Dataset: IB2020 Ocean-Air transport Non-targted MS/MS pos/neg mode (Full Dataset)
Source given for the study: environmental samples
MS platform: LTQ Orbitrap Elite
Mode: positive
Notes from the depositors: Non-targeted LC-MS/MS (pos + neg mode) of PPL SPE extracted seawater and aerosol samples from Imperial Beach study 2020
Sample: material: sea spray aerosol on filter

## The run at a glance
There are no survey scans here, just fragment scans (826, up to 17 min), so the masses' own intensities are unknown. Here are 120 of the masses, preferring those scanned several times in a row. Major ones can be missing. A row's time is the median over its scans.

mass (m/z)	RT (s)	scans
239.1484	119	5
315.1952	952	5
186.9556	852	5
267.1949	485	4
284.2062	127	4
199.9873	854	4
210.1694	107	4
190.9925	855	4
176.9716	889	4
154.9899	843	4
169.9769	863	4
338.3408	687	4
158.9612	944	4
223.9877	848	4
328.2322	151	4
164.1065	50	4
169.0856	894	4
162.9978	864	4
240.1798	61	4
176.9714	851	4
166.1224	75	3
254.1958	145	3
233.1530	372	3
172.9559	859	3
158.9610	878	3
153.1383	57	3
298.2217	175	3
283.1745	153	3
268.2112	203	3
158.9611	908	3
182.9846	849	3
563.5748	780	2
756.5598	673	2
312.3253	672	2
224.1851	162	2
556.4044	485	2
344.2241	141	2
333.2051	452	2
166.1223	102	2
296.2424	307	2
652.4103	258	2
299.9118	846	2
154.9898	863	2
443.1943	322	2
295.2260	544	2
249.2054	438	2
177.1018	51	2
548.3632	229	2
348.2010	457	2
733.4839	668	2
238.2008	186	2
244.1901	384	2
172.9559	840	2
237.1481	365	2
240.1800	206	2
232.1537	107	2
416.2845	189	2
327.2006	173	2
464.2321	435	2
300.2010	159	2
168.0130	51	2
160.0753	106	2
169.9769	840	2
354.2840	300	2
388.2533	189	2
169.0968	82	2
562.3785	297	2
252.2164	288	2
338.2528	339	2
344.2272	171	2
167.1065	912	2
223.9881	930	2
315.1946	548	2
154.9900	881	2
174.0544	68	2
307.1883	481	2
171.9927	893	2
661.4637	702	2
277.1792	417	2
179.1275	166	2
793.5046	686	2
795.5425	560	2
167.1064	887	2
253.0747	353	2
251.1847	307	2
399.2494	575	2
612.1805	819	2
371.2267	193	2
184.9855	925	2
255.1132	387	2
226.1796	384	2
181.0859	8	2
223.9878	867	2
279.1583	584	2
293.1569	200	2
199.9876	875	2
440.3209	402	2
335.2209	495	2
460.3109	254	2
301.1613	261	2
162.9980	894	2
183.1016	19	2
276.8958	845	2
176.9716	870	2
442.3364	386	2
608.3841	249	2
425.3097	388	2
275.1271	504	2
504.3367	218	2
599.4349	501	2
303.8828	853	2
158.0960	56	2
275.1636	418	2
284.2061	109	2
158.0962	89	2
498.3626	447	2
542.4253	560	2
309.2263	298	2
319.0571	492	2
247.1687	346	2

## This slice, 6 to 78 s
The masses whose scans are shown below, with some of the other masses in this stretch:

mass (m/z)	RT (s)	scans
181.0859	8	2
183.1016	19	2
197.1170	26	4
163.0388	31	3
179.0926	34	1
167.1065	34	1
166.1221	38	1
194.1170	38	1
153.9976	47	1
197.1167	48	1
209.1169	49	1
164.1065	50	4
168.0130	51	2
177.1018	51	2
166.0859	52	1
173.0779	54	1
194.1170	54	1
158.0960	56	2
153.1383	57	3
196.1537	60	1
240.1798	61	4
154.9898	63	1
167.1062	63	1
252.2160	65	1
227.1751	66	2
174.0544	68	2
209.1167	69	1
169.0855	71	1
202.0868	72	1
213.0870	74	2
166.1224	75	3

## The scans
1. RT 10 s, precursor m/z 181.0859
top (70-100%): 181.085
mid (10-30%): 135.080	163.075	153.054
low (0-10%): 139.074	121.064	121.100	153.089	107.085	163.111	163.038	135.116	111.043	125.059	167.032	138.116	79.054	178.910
Ion C10H13O3+, likely [M+H]+ of C10H12O3; structure open.
Annotated peaks:
  181.085: C10H13O3+ (precursor)
  163.075: C10H11O2+
  153.054: C8H9O3+
  139.074: C8H11O2+
  135.080: C9H11O+
  125.059: C7H9O2+
  121.064: C8H9O+
  111.043: C6H7O2+
  107.085: C8H11+
  79.054: C6H7+

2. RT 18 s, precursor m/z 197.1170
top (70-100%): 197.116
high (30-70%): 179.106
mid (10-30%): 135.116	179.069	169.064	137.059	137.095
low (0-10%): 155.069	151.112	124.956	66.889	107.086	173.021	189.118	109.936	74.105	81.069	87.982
Ion C11H17O3+, likely [M+H]+ of C11H16O3; structure open.
Annotated peaks:
  197.116: C11H17O3+ (precursor)
  179.106: C11H15O2+
  155.069: C8H11O3+
  137.095: C9H13O+
  137.059: C8H9O2+
  135.116: C10H15+
  107.086: C8H11+
  81.069: C6H9+
Chance of each structure for C11H16O3 [M+H]+:
  Loliolide, CC1(C)CC(O)CC2(C)OC(=O)C=C12 39%
  2,10-dimethyl-1,5-dioxaspiro[5.5]undec-2-en-4-one, CC1=CC(=O)OC2(CCCC(C)C2)O1 7%
  CCCCCC1OCC2=C1C(=O)OC2 (in silico) 3%
  other 51%

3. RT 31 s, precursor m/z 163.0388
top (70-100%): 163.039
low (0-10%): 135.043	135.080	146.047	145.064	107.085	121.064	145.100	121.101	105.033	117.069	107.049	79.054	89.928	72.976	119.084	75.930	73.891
Ion formula probably C9H7O3+. May be an in-source fragment.

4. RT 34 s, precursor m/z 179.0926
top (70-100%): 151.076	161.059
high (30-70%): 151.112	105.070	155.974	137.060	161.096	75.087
Ion formula probably C8H11N4O+. A better scan would help confirm this.

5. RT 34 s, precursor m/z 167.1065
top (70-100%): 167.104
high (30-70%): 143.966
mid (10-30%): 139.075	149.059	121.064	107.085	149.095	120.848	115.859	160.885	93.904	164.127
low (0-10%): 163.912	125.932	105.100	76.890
Ion formula probably C10H15O2+.

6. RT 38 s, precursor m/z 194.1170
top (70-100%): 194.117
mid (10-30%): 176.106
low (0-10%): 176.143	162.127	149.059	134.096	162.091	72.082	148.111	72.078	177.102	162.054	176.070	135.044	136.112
Ion C11H16NO2+, likely [M+H]+ of C11H15NO2; structure open.
Annotated peaks:
  194.117: C11H16NO2+ (precursor)
  176.106: C11H14NO+
  162.091: C10H12NO+
  149.059: C9H9O2+
  148.111: C10H14N+
  136.112: C9H14N+
  135.044: C8H7O2+
  134.096: C9H12N+

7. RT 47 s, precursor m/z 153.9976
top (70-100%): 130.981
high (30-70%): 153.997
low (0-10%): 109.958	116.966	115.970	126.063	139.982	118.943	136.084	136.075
Reads as inorganic or metal-containing ion.

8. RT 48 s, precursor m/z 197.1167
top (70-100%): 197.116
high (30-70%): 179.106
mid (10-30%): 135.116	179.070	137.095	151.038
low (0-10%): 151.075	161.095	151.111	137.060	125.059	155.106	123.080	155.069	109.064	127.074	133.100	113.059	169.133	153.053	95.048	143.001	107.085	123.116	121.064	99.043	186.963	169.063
[M+H]+ of C11H16O3; probably Loliolide, CC1(C)CC(O)CC2(C)OC(=O)C=C12 or a near isomer. Likely class: Benzofurans.
Annotated peaks:
  197.116: C11H17O3+ (precursor)
  179.106: C11H15O2+
  161.095: C11H13O+
  155.106: C9H15O2+
  155.069: C8H11O3+
  153.053: C8H9O3+
  151.111: C10H15O+
  151.075: C9H11O2+
  137.095: C9H13O+
  137.060: C8H9O2+
  135.116: C10H15+
  133.100: C10H13+
  127.074: C7H11O2+
  125.059: C7H9O2+
  123.116: C9H15+
  123.080: C8H11O+
  121.064: C8H9O+
  113.059: C6H9O2+
  109.064: C7H9O+
  107.085: C8H11+
  99.043: C5H7O2+
  95.048: C6H7O+
Chance of each structure for C11H16O3 [M+H]+:
  Loliolide, CC1(C)CC(O)CC2(C)OC(=O)C=C12 42%
  other 58%

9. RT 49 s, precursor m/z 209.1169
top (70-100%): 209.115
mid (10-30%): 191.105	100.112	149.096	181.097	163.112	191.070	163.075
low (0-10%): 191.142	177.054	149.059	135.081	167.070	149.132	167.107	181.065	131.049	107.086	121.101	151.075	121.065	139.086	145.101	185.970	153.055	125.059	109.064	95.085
Mass differences fit H2O to 191.105, CH2O2 to 163.112, C2H6O to 163.075, C2H4O2 to 149.096. Low-mass fragments fit 163.112 C11H15O+, 151.075 C9H11O2+, 149.132 C11H17+, 145.101 C11H13+, 139.086 C7H11N2O+, 125.059 C7H9O2+, 121.101 C9H13+, 121.065 C8H9O+, 109.064 C7H9O+, 107.086 C8H11+, 100.112 C6H14N+, 95.085 C7H11+.

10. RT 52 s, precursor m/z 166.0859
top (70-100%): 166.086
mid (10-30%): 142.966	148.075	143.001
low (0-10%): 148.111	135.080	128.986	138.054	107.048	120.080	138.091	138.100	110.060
Ion C9H12NO2+, likely [M+H]+ of C9H11NO2; structure open.

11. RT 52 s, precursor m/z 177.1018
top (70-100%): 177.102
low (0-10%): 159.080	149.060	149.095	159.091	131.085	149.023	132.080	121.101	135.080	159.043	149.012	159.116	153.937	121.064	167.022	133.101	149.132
Ion formula probably C10H13N2O+.

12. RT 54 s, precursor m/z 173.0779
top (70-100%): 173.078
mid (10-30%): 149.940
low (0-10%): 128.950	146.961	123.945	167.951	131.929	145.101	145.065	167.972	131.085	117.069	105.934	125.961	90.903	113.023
Reads as inorganic or metal-containing ion.

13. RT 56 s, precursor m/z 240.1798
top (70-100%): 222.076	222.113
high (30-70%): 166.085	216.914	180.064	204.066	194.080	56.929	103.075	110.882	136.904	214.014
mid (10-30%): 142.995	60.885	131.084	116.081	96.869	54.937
Ion formula C10H26NO5+; adduct and structure open. A better scan would help confirm this.

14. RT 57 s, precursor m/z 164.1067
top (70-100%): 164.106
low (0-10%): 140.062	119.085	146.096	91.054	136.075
Ion C10H14NO+, likely [M+H]+ of C10H13NO; structure open.
Annotated peaks:
  164.106: C10H14NO+ (precursor)
  146.096: C10H12N+
  136.075: C8H10NO+
  119.085: C9H11+
  91.054: C7H7+
Chance of each structure for C10H13NO [M+H]+:
  Formetorex, CC(Cc1ccccc1)NC=O 27%
  other 73%

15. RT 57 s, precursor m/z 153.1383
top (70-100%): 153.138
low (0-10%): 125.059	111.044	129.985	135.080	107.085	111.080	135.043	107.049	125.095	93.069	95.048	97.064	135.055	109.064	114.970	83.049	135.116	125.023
Ion formula probably C9H17N2+. The call may need more than this one scan.

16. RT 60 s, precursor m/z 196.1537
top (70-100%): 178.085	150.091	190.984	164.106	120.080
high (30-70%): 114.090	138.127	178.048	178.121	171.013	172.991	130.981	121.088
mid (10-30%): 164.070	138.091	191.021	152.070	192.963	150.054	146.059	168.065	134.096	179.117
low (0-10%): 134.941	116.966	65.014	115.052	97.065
No confident match or formula.

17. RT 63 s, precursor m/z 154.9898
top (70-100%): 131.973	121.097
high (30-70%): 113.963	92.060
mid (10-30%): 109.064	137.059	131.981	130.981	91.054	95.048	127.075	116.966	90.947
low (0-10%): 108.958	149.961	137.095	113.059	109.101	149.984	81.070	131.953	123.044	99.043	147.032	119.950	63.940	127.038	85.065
Likely iron adduct ion: FeC4H7N2O+.

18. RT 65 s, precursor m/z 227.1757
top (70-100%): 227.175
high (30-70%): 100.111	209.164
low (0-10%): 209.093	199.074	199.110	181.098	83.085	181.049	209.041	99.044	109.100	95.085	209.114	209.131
Tentatively 1,8-diazacyclotetradecane-2,7-dione, O=C1CCCCC(=O)NCCCCCCN1 (C12H22N2O2, [M+H]+).
Annotated peaks:
  227.175: C12H23N2O2+ (precursor)
  209.164: C12H21N2O+
  100.111: C6H14N+
Chance of each structure for C12H22N2O2 [M+H]+:
  1,8-diazacyclotetradecane-2,7-dione, O=C1CCCCC(=O)NCCCCCCN1 62%
  other 38%

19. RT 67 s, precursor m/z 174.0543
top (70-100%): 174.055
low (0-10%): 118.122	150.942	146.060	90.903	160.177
Ion formula probably C10H8NO2+.

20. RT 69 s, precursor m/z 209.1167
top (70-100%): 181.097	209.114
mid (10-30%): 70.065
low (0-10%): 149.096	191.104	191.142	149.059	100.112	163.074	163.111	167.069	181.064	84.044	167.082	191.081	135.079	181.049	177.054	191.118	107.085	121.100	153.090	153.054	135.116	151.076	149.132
Low-mass fragments fit 149.096 C10H13O+, 70.065 C4H8N+.

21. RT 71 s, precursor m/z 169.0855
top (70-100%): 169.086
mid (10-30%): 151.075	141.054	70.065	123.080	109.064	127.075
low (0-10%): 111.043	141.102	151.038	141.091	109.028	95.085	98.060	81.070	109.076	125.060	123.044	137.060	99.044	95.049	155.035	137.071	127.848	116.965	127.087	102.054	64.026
Mass differences fit H2O to 151.075, C2H4 to 141.054, CH2O2 to 123.080, C2H4O2 to 109.064. Low-mass fragments fit 151.075 C9H11O2+, 141.091 C8H13O2+, 141.054 C7H9O3+, 137.071 C7H9N2O+, 137.060 C8H9O2+, 127.087 C6H11N2O+, 127.075 C7H11O2+, 125.060 C7H9O2+, 123.080 C8H11O+, 123.044 C7H7O2+, 111.043 C6H7O2+, 109.076 C6H9N2+, 109.064 C7H9O+, 109.028 C6H5O2+, 99.044 C5H7O2+, 98.060 C5H8NO+, 95.085 C7H11+, 95.049 C6H7O+, 81.070 C6H9+.

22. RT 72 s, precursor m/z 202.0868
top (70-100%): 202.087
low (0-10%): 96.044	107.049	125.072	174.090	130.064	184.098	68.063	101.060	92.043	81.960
Ion formula probably C12H12NO2+.
Annotated peaks:
  202.087: C12H12NO2+ (precursor)
  174.090: C11H12NO+
  130.064: C9H8N+
  107.049: C7H7O+
  96.044: C5H6NO+
Chance of each structure for C12H11NO2 [M+H]+:
  1-[(4-hydroxyphenyl)methyl]pyrrole-2-carbaldehyde, O=Cc1cccn1Cc1ccc(O)cc1 10%
  4-(pyridin-3-yloxymethyl)phenol, Oc1ccc(COc2cccnc2)cc1 10%
  1-[(4-hydroxyphenyl)methyl]pyridin-4-one, O=c1ccn(Cc2ccc(O)cc2)cc1 3%
  other 77%

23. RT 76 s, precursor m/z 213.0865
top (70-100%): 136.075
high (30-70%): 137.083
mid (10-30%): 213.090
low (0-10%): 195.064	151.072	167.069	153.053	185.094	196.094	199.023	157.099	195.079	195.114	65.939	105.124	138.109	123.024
Low-mass fragments fit 136.075 C8H10NO+. Commonly read as 136.075 (tyrosine immonium), though other structures fit. Tentative formulas, best first: C9H13N2O4+, score 0.79. Top candidate: [M+H]+ of C9H12N2O4.

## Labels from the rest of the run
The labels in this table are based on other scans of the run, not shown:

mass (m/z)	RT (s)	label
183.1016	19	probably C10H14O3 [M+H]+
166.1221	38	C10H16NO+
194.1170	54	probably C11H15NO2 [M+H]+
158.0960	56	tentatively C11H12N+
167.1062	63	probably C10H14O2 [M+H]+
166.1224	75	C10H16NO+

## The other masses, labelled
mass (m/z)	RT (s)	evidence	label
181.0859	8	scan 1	probably C10H12O3 [M+H]+
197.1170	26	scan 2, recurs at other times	probably C11H16O3 [M+H]+ (perhaps background, or a peak's tail)
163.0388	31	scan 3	tentatively C9H7O3+
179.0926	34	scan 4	tentatively C8H11N4O+
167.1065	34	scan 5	tentatively C10H15O2+
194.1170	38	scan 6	probably C11H15NO2 [M+H]+
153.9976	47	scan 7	probably an inorganic or metal-containing ion
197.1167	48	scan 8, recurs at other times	likely Loliolide or an isomer, C11H16O3 [M+H]+ (perhaps background, or a peak's tail)
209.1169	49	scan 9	unassigned
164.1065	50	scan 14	probably C10H13NO [M+H]+
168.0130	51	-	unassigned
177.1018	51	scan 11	tentatively C10H13N2O+
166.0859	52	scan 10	probably C9H11NO2 [M+H]+
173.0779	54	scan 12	probably an inorganic or metal-containing ion
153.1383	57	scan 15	tentatively C9H17N2+
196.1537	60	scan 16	unassigned
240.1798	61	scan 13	probably C10H26NO5+
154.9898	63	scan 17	probably an iron adduct ion
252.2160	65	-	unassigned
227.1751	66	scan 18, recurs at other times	tentatively 1,8-diazacyclotetradecane-2,7-dione, C12H22N2O2 [M+H]+, usually a lab contaminant (perhaps background, or a peak's tail)
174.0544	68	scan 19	tentatively C10H8NO2+
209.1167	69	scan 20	unassigned
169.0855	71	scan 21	unassigned
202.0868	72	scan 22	tentatively C12H12NO2+
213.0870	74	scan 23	unassigned